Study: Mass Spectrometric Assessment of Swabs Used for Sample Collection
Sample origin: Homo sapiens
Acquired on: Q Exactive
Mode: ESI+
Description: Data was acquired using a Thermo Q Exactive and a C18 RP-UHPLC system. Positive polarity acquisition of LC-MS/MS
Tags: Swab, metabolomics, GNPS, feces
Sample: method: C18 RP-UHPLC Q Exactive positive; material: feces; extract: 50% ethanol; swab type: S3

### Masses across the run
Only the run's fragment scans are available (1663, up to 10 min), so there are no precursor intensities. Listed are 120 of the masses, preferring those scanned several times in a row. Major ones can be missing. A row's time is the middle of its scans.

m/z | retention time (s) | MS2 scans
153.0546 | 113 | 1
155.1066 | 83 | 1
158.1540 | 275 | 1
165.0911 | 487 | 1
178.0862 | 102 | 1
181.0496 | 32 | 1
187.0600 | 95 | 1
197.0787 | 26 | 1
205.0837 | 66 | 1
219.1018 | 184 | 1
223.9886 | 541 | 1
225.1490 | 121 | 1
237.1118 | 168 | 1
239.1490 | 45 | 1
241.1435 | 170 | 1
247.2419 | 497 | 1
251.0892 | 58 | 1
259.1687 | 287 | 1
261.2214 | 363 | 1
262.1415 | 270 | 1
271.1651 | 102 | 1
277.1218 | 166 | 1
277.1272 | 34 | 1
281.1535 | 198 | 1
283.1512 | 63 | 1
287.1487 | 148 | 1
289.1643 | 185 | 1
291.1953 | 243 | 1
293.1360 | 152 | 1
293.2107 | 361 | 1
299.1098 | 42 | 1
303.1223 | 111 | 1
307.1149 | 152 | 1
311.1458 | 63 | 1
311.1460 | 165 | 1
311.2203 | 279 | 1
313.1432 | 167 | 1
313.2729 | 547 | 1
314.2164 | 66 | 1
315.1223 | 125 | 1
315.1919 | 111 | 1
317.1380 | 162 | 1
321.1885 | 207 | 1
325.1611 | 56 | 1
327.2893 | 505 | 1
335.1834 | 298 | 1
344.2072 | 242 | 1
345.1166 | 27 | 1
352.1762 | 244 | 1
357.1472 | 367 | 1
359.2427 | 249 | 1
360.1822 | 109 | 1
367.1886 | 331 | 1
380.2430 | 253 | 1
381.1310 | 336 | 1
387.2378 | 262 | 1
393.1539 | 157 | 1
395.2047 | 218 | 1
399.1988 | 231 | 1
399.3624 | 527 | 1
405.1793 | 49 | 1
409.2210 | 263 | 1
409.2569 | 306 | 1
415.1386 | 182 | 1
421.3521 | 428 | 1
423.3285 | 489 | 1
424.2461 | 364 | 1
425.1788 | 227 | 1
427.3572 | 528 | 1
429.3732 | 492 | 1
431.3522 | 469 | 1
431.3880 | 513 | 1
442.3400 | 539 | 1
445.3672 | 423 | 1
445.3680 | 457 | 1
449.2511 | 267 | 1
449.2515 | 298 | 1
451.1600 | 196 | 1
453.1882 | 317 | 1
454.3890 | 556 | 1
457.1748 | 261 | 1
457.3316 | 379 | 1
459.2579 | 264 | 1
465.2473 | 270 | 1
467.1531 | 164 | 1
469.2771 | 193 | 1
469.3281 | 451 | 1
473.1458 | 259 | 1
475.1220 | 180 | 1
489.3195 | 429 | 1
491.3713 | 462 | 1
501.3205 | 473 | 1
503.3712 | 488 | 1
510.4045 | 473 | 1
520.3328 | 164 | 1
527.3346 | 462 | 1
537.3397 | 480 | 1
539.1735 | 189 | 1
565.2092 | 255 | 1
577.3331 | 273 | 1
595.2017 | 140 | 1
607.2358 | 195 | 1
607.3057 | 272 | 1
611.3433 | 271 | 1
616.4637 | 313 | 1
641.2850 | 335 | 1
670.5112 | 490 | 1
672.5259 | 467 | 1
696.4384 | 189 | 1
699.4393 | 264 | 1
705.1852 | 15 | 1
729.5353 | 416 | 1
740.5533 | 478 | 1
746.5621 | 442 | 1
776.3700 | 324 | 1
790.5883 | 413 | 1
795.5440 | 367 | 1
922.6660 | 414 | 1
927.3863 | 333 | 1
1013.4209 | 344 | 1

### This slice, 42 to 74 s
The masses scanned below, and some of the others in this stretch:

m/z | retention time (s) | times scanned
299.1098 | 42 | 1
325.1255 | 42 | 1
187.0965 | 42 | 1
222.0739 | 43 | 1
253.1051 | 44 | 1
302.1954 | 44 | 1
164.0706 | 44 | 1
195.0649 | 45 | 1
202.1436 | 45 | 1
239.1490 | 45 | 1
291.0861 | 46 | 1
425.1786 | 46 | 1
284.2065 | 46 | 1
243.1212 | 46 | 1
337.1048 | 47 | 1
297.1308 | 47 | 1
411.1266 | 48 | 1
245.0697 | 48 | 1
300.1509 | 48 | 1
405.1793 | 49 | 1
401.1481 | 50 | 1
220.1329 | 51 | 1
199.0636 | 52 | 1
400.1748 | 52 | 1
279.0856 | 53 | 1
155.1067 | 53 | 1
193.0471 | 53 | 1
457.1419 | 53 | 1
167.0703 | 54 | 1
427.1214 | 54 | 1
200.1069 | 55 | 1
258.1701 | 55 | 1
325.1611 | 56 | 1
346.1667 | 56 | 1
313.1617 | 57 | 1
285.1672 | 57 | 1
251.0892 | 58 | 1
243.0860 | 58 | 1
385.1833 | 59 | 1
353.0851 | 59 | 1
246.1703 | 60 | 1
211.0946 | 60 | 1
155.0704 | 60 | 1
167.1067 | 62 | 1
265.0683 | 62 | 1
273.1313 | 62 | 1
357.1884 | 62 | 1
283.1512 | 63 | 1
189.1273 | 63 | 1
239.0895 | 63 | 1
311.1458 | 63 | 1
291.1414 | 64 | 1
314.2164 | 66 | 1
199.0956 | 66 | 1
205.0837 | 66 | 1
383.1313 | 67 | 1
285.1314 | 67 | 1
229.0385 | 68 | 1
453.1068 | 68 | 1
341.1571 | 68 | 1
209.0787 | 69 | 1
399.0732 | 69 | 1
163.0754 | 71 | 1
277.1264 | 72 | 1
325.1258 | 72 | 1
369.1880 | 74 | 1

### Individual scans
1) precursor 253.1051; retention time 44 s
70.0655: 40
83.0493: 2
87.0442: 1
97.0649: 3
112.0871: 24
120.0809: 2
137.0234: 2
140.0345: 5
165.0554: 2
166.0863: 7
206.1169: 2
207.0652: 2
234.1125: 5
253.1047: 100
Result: Mass differences fit C2H8NO4P to 112.0871. Low-mass fragments fit 120.0809 C8H10N+, 112.0871 C5H10N3+, 97.0649 C6H9O+, 70.0655 C4H8N+.

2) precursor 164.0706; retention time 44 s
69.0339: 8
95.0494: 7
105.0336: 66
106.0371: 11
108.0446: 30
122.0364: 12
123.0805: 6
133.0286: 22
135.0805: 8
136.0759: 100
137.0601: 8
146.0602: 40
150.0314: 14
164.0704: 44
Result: The ion is C9H10NO2+.
Fragment ions:
m/z 164.0704 precursor
m/z 146.0602 C9H8NO+ (loss of H2O)
m/z 137.0601 C8H9O2+ (loss of HCN)
m/z 136.0759 C8H10NO+ (loss of CO)
m/z 133.0286 C8H5O2+ (loss of CH5N)
m/z 122.0364 C7H6O2+•
m/z 108.0446 C6H6NO+ (loss of C3H4O)
m/z 105.0336 C7H5O+ (loss of C2H5NO)
m/z 95.0494 C6H7O+ (loss of C3H3NO)
m/z 69.0339 C4H5O+ (loss of C5H5NO)
Possible structures for C9H11NO3 [M+H-H2O]+ (probability):
4-(2-methylidene-5-oxopyrrol-1-yl)butanoic acid, C=C1C=CC(=O)N1CCCC(=O)O: 0.18
4-(2-Formyl-1H-pyrrol-1-yl)butanoic acid, O=Cc1cccn1CCCC(=O)O: 0.04
something else: 0.78

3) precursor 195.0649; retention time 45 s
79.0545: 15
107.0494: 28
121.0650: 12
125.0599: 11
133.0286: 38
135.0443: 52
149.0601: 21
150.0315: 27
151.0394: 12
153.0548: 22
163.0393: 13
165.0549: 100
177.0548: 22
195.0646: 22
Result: The ion is C10H11O4+.
Fragment ions:
m/z 195.0646 precursor
m/z 177.0548 C10H9O3+ (loss of H2O)
m/z 165.0549 C9H9O3+ (loss of CH2O)
m/z 163.0393 C9H7O3+ (loss of CH4O)
m/z 153.0548 C8H9O3+ (loss of C2H2O)
m/z 151.0394 C8H7O3+ (loss of C2H4O)
m/z 150.0315 C8H6O3+•
m/z 149.0601 C9H9O2+ (loss of CH2O2)
m/z 135.0443 C8H7O2+ (loss of C2H4O2)
m/z 133.0286 C8H5O2+ (loss of C2H6O2)
m/z 125.0599 C7H9O2+ (loss of C3H2O2)
m/z 121.0650 C8H9O+ (loss of C2H2O3)
m/z 107.0494 C7H7O+ (loss of C3H4O3)
m/z 79.0545 C6H7+

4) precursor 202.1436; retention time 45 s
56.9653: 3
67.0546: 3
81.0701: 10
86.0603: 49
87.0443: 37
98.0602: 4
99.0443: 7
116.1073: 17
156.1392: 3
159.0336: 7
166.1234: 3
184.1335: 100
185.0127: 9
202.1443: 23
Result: Likely formula C10H19NO3 ([M+H]+, ion C10H20NO3+).
Fragment ions:
m/z 202.1443 precursor
m/z 184.1335 C10H18NO2+ (loss of H2O)
m/z 116.1073 C6H14NO+ (loss of C4H6O2)
m/z 99.0443 C5H7O2+
m/z 87.0443 C4H7O2+
m/z 86.0603 C4H8NO+
m/z 81.0701 C6H9+

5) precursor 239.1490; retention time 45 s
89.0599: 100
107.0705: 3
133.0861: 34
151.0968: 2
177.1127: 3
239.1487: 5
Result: The ion is C10H23O6+. Class: Organooxygen compounds. May be an in-source fragment.
Fragment ions:
m/z 239.1487 precursor
m/z 133.0861 C6H13O3+
m/z 89.0599 C4H9O2+

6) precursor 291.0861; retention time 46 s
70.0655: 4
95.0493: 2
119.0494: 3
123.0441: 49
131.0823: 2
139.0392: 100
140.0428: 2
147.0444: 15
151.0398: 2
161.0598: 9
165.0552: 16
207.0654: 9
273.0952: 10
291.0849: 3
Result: epicatechin, C15H14O6, [M+H]+, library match (level 2). SMILES c1(O)cc(O)cc2c1CC(O)C(c1ccc(O)c(O)c1)O2 Could also be 3`,4,4`,5,7-Pentahydroxyflavan (Oc1cc(O)c2c(c1)OC(c1ccc(O)c(O)c1)CC2O). Compound class: Phenylpropanoids and polyketides / Flavonoids.
Fragment ions:
m/z 291.0849 precursor
m/z 207.0654 C11H11O4+ (loss of C4H4O2)
m/z 165.0552 C9H9O3+
m/z 161.0598 C10H9O2+
m/z 151.0398 C8H7O3+
m/z 147.0444 C9H7O2+
m/z 139.0392 C7H7O3+
m/z 123.0441 C7H7O2+
m/z 119.0494 C8H7O+
m/z 95.0493 C6H7O+

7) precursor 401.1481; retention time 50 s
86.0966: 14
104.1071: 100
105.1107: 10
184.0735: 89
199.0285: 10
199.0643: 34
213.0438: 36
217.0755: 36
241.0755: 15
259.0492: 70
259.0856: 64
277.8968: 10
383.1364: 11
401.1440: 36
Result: Level 4: C17H17FN8O3 | [M+H]+.
Fragment ions:
m/z 401.1440 precursor
m/z 383.1364 C17H16FN8O2+ (loss of H2O)
m/z 259.0856 C10H8FN8+
m/z 241.0755 C12H8FN5+•
m/z 199.0643 C9H10FNO3+•
m/z 86.0966 C5H12N+

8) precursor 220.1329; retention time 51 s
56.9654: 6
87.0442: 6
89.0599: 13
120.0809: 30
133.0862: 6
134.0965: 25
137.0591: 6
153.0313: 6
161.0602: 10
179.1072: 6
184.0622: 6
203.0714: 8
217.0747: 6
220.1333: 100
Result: The ion is C13H18NO2+.
Fragment ions:
m/z 220.1333 precursor
m/z 179.1072 C11H15O2+ (loss of C2H3N)
m/z 161.0602 C10H9O2+ (loss of C3H9N)
m/z 137.0591 C8H9O2+ (loss of C5H9N)
m/z 134.0965 C9H12N+ (loss of C4H6O2)
m/z 120.0809 C8H10N+
m/z 87.0442 C4H7O2+

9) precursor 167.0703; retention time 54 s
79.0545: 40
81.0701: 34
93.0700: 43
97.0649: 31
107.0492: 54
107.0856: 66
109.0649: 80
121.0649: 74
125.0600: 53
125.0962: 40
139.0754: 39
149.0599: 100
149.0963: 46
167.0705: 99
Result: Level 4: C9H11O3+.
Fragment ions:
m/z 167.0705 precursor
m/z 149.0599 C9H9O2+ (loss of H2O)
m/z 139.0754 C8H11O2+ (loss of CO)
m/z 125.0600 C7H9O2+ (loss of C2H2O)
m/z 121.0649 C8H9O+ (loss of CH2O2)
m/z 109.0649 C7H9O+ (loss of C2H2O2)
m/z 107.0492 C7H7O+ (loss of C2H4O2)
m/z 97.0649 C6H9O+ (loss of C3H2O2)
m/z 93.0700 C7H9+ (loss of C2H2O3)
m/z 81.0701 C6H9+ (loss of C3H2O3)
m/z 79.0545 C6H7+ (loss of C3H4O3)

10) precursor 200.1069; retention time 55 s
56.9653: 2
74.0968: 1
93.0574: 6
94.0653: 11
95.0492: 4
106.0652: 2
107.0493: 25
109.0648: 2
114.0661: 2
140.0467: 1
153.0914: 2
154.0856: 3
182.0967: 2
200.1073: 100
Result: Likely formula C13H13NO ([M+H]+, ion C13H14NO+).
Fragment ions:
m/z 200.1073 precursor
m/z 182.0967 C13H12N+ (loss of H2O)
m/z 109.0648 C7H9O+ (loss of C6H5N)
m/z 107.0493 C7H7O+ (loss of C6H7N)
m/z 106.0652 C7H8N+ (loss of C6H6O)
m/z 95.0492 C6H7O+
m/z 94.0653 C6H8N+
m/z 93.0574 C6H7N+•

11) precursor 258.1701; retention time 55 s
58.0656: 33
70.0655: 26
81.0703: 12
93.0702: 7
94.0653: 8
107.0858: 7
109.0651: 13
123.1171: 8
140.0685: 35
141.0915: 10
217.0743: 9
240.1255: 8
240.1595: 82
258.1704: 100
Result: The ion is C13H24NO4+.
Fragment ions:
m/z 258.1704 precursor
m/z 240.1595 C13H22NO3+ (loss of H2O)
m/z 141.0915 C8H13O2+
m/z 123.1171 C9H15+
m/z 109.0651 C7H9O+
m/z 107.0858 C8H11+
m/z 94.0653 C6H8N+
m/z 93.0702 C7H9+
m/z 81.0703 C6H9+
m/z 70.0655 C4H8N+
m/z 58.0656 C3H8N+

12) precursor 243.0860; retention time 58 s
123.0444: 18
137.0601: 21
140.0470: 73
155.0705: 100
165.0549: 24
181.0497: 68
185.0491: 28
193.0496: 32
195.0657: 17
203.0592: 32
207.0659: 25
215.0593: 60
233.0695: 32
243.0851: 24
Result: Likely formula C11H14O6 ([M+H]+, ion C11H15O6+). Class: Organooxygen compounds.
Fragment ions:
m/z 243.0851 precursor
m/z 207.0659 C11H11O4+ (loss of 2 H2O)
m/z 195.0657 C10H11O4+ (loss of CH4O2)
m/z 193.0496 C10H9O4+
m/z 181.0497 C9H9O4+ (loss of C2H6O2)
m/z 165.0549 C9H9O3+ (loss of C2H6O3)
m/z 155.0705 C8H11O3+ (loss of C3H4O3)
m/z 140.0470 C7H8O3+•
m/z 137.0601 C8H9O2+
m/z 123.0444 C7H7O2+
Possible structures for C11H14O6 [M+H]+ (probability):
2,3-dihydroxy-1-(4-hydroxy-3,5-dimethoxyphenyl)propan-1-one, COc1cc(C(=O)C(O)CO)cc(OC)c1O: 0.48
methyl 2-hydroxy-2-(4-hydroxy-3,5-dimethoxyphenyl)acetate, COC(=O)C(O)c1cc(OC)c(O)c(OC)c1: 0.04
something else: 0.48

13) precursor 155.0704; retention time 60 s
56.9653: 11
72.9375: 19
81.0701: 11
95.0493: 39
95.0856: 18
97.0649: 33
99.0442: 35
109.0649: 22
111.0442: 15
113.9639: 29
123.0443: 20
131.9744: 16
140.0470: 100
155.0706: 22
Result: Likely formula C8H10O3 ([M+H]+, ion C8H11O3+).
Fragment ions:
m/z 155.0706 precursor
m/z 140.0470 C7H8O3+•
m/z 123.0443 C7H7O2+ (loss of CH4O)
m/z 111.0442 C6H7O2+ (loss of C2H4O)
m/z 109.0649 C7H9O+ (loss of CH2O2)
m/z 99.0442 C5H7O2+ (loss of C3H4O)
m/z 97.0649 C6H9O+ (loss of C2H2O2)
m/z 95.0493 C6H7O+ (loss of C2H4O2)
m/z 81.0701 C6H9+ (loss of C2H2O3)

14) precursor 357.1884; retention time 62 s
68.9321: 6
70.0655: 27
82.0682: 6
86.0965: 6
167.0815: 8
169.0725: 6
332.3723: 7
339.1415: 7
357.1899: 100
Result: Low-mass fragments fit 86.0965 C5H12N+, 70.0655 C4H8N+.

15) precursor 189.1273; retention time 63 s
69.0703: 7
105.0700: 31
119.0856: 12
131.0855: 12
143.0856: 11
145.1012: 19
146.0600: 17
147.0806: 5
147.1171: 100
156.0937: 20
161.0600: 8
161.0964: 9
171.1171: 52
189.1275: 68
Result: The ion is C13H17O+.
Fragment ions:
m/z 189.1275 precursor
m/z 171.1171 C13H15+ (loss of H2O)
m/z 161.0964 C11H13O+ (loss of C2H4)
m/z 156.0937 C12H12+•
m/z 147.1171 C11H15+ (loss of C2H2O)
m/z 147.0806 C10H11O+ (loss of C3H6)
m/z 145.1012 C11H13+ (loss of C2H4O)
m/z 143.0856 C11H11+ (loss of C2H6O)
m/z 131.0855 C10H11+ (loss of C3H6O)
m/z 119.0856 C9H11+ (loss of C4H6O)
m/z 105.0700 C8H9+ (loss of C5H8O)
m/z 69.0703 C5H9+

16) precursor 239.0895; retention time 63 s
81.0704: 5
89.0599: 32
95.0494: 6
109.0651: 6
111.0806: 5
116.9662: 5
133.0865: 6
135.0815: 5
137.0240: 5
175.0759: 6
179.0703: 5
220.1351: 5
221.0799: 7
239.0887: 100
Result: Best ion formula, uncertain: C10H16NaO5+. The call may need more than this one scan.
Fragment ions:
m/z 239.0887 precursor
m/z 179.0703 C10H11O3+
m/z 137.0240 C7H5O3+
m/z 135.0815 C9H11O+
m/z 133.0865 C6H13O3+
m/z 111.0806 C7H11O+
m/z 109.0651 C7H9O+
m/z 95.0494 C6H7O+
m/z 89.0599 C4H9O2+
m/z 81.0704 C6H9+

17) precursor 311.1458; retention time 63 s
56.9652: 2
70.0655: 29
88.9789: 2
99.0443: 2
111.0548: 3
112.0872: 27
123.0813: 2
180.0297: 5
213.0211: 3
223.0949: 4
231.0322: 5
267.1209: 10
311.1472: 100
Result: Formula candidates: C12H19N6O4+, score 0.29. Low-mass fragments fit 123.0813 C8H11O+, 112.0872 C5H10N3+, 111.0548 C5H7N2O+, 99.0443 C5H7O2+, 70.0655 C4H8N+.

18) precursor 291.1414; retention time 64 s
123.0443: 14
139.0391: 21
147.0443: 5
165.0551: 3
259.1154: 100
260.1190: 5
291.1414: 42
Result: Formula candidates: C11H24NaO7+, score 0.41. Mass differences fit CH4O to 259.1154. Low-mass fragments fit 123.0443 C7H7O2+.

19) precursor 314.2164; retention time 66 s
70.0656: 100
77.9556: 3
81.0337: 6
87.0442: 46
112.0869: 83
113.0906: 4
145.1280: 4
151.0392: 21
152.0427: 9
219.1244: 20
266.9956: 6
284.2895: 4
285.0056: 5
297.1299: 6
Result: Low-mass fragments fit 112.0869 C5H10N3+, 87.0442 C4H7O2+, 81.0337 C5H5O+, 70.0656 C4H8N+.

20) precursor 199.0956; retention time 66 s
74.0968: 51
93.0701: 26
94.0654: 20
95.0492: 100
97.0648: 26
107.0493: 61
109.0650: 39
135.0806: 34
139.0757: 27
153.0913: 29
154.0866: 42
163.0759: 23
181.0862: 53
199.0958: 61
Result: Likely formula C10H14O4 ([M+H]+, ion C10H15O4+). This scan alone may not settle the call.
Fragment ions:
m/z 199.0958 precursor
m/z 181.0862 C10H13O3+ (loss of H2O)
m/z 163.0759 C10H11O2+ (loss of 2 H2O)
m/z 153.0913 C9H13O2+ (loss of CH2O2)
m/z 139.0757 C8H11O2+ (loss of C2H4O2)
m/z 135.0806 C9H11O+ (loss of CH2O2 + H2O)
m/z 109.0650 C7H9O+ (loss of C3H6O3)
m/z 107.0493 C7H7O+ (loss of C3H8O3)
m/z 97.0648 C6H9O+
m/z 95.0492 C6H7O+
m/z 93.0701 C7H9+

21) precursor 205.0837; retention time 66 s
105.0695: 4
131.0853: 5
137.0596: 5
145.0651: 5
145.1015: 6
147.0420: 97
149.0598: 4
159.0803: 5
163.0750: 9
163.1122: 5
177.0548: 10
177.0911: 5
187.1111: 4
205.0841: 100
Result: Best ion formula, uncertain: C10H14NaO3+.
Fragment ions:
m/z 205.0841 precursor
m/z 163.0750 C10H11O2+
m/z 149.0598 C9H9O2+
m/z 147.0420 C7H8NaO2+ (loss of C3H6O)
m/z 145.0651 C10H9O+
m/z 137.0596 C8H9O2+ (loss of C2H5NaO)
m/z 131.0853 C10H11+
m/z 105.0695 C8H9+
Possible structures for C10H14O3 [M+Na]+ (probability):
2,2,6-trimethyl-7,7a-dihydro-3aH-1,3-benzodioxol-4-one, CC1=CC(=O)C2OC(C)(C)OC2C1: 0.09
2,2-dimethyl-4,4a,8,8a-tetrahydro-1,3-benzodioxin-5-one, CC1(C)OCC2C(=O)C=CCC2O1: 0.07
5-[(4S)-2,2-dimethyl-1,3-dioxolan-4-yl]penta-2,4-dienal, CC1(C)OCC(C=CC=CC=O)O1: 0.06
2,2,3a-trimethyl-4,7a-dihydro-1,3-benzodioxol-5-one, CC1(C)OC2C=CC(=O)CC2(C)O1: 0.04
2,2,7a-trimethyl-3a,4-dihydro-1,3-benzodioxol-5-one, CC1(C)OC2CC(=O)C=CC2(C)O1: 0.03
something else: 0.71

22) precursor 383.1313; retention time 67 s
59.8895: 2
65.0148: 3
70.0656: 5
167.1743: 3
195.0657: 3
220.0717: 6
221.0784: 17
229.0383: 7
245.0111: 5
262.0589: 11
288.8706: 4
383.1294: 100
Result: Mass differences fit C6H10O5 to 221.0784. Low-mass fragments fit 70.0656 C4H8N+.

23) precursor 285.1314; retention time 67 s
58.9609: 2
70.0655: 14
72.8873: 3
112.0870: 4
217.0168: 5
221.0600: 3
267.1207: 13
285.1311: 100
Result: Mass differences fit H2O to 267.1207. Low-mass fragments fit 112.0870 C5H10N3+, 70.0655 C4H8N+.

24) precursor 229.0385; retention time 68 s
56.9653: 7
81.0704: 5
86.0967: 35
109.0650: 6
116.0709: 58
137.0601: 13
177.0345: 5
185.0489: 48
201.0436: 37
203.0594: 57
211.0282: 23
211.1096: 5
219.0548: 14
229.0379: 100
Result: Reads as metal adduct ion. This scan alone may not settle the call.

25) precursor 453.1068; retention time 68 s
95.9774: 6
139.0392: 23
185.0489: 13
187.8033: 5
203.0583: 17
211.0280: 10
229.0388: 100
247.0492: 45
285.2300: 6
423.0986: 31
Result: Formula candidates: C18H21N4O8S+, score 0.34. Low-mass fragments fit 139.0392 C7H7O3+.

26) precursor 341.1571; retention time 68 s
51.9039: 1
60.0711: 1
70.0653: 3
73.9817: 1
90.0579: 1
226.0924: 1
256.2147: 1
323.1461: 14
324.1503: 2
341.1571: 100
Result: Mass differences fit H2O to 323.1461. Low-mass fragments fit 70.0653 C4H8N+.

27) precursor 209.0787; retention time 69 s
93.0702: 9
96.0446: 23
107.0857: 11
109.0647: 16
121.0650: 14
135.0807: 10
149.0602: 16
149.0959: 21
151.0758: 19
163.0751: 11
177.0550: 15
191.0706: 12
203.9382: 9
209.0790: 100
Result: Low-mass fragments fit 107.0857 C8H11+, 93.0702 C7H9+.

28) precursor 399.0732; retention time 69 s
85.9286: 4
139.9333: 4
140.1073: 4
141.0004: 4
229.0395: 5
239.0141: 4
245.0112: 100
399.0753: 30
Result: Formula candidates: C16H16N4NaO5S+, score 0.08.

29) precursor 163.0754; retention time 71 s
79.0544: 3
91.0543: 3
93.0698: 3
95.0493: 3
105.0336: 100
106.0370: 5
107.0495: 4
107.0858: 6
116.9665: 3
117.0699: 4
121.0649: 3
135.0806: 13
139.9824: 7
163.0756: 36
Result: The ion is C10H11O2+.
Fragment ions:
m/z 163.0756 precursor
m/z 135.0806 C9H11O+ (loss of CO)
m/z 117.0699 C9H9+ (loss of CH2O2)
m/z 107.0858 C8H11+ (loss of C2O2)
m/z 105.0336 C7H5O+ (loss of C3H6O)
Possible structures for C10H10O2 [M+H]+ (probability):
Allyl benzoate, C=CCOC(=O)c1ccccc1: 0.21
Benzoylacetone, CC(=O)CC(=O)c1ccccc1: 0.10
cyclopropyl benzoate, O=C(OC1CC1)c1ccccc1: 0.06
something else: 0.63

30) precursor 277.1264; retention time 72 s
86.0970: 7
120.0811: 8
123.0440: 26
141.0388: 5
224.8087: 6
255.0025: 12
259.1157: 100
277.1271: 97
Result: Likely formula C10H22O7 ([M+Na]+, ion C10H22NaO7+). This scan alone may not settle the call.
Fragment ions:
m/z 277.1271 precursor
m/z 259.1157 C10H20NaO6+ (loss of H2O)
m/z 141.0388 C3H9O6+
m/z 123.0440 C7H7O2+

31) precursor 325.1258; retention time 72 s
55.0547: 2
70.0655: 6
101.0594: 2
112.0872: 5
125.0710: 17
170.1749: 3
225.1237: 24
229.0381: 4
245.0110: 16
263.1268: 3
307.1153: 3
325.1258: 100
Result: Mass differences fit H2O to 307.1153. Low-mass fragments fit 125.0710 C6H9N2O+, 112.0872 C5H10N3+, 70.0655 C4H8N+, 55.0547 C4H7+.

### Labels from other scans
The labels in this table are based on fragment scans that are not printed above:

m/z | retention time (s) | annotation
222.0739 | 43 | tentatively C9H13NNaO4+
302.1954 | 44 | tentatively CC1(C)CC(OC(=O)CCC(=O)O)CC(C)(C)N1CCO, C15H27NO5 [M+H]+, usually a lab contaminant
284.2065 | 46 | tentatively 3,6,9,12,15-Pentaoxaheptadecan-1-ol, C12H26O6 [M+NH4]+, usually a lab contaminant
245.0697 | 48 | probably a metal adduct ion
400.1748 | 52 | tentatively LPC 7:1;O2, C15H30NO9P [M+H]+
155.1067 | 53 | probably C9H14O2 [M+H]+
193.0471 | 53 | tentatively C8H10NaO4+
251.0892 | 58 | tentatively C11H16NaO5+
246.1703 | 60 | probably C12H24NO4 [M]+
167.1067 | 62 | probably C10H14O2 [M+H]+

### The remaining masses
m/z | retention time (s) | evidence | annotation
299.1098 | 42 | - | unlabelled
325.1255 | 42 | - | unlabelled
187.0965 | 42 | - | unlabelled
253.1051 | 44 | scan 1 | unlabelled
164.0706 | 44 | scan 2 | C9H10NO2+
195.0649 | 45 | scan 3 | C10H11O4+
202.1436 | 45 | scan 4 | probably C10H19NO3 [M+H]+
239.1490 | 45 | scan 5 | C10H23O6+
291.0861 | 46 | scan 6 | putatively epicatechin or an isomer, C15H14O6 [M+H]+
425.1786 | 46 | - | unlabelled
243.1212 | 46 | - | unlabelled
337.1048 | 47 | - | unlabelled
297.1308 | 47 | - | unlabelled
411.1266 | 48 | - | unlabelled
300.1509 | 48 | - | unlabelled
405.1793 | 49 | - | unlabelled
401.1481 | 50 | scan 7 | probably C17H17FN8O3 [M+H]+
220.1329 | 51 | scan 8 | C13H18NO2+
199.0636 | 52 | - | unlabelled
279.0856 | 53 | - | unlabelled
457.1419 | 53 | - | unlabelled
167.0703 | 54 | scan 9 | C9H11O3+
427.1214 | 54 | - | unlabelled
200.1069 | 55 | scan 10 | probably C13H13NO [M+H]+
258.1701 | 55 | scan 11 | C13H24NO4+
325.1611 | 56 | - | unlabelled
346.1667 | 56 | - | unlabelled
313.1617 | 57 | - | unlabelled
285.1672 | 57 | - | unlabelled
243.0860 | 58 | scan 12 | probably C11H14O6 [M+H]+
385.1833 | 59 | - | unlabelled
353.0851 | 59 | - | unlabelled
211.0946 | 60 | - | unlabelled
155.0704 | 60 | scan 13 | probably C8H10O3 [M+H]+
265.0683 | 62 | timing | probably [M+Na]+ of the molecule that gives 243.0860 (C11H14O6)
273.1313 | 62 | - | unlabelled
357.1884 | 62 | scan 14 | unlabelled
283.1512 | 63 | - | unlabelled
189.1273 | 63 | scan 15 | C13H17O+
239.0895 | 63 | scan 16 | tentatively C10H16NaO5+
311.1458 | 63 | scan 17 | unlabelled
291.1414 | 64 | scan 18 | unlabelled
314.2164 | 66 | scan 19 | unlabelled
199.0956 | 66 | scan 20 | probably C10H14O4 [M+H]+
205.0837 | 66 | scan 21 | tentatively C10H14NaO3+
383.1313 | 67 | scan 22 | unlabelled
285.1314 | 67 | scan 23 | unlabelled
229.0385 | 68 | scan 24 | probably a metal adduct ion
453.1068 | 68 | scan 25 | unlabelled
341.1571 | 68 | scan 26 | unlabelled
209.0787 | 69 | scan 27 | unlabelled
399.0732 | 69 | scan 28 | unlabelled
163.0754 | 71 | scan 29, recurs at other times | C10H11O2+ (perhaps background, or a peak's tail)
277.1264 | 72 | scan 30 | probably C10H22O7 [M+Na]+
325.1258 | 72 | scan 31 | unlabelled
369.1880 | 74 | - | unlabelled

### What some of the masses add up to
- At 58 s, 2 masses probably come from one molecule, C11H14O6: 243.0860 [M+H]+ and 265.0683 [M+Na]+.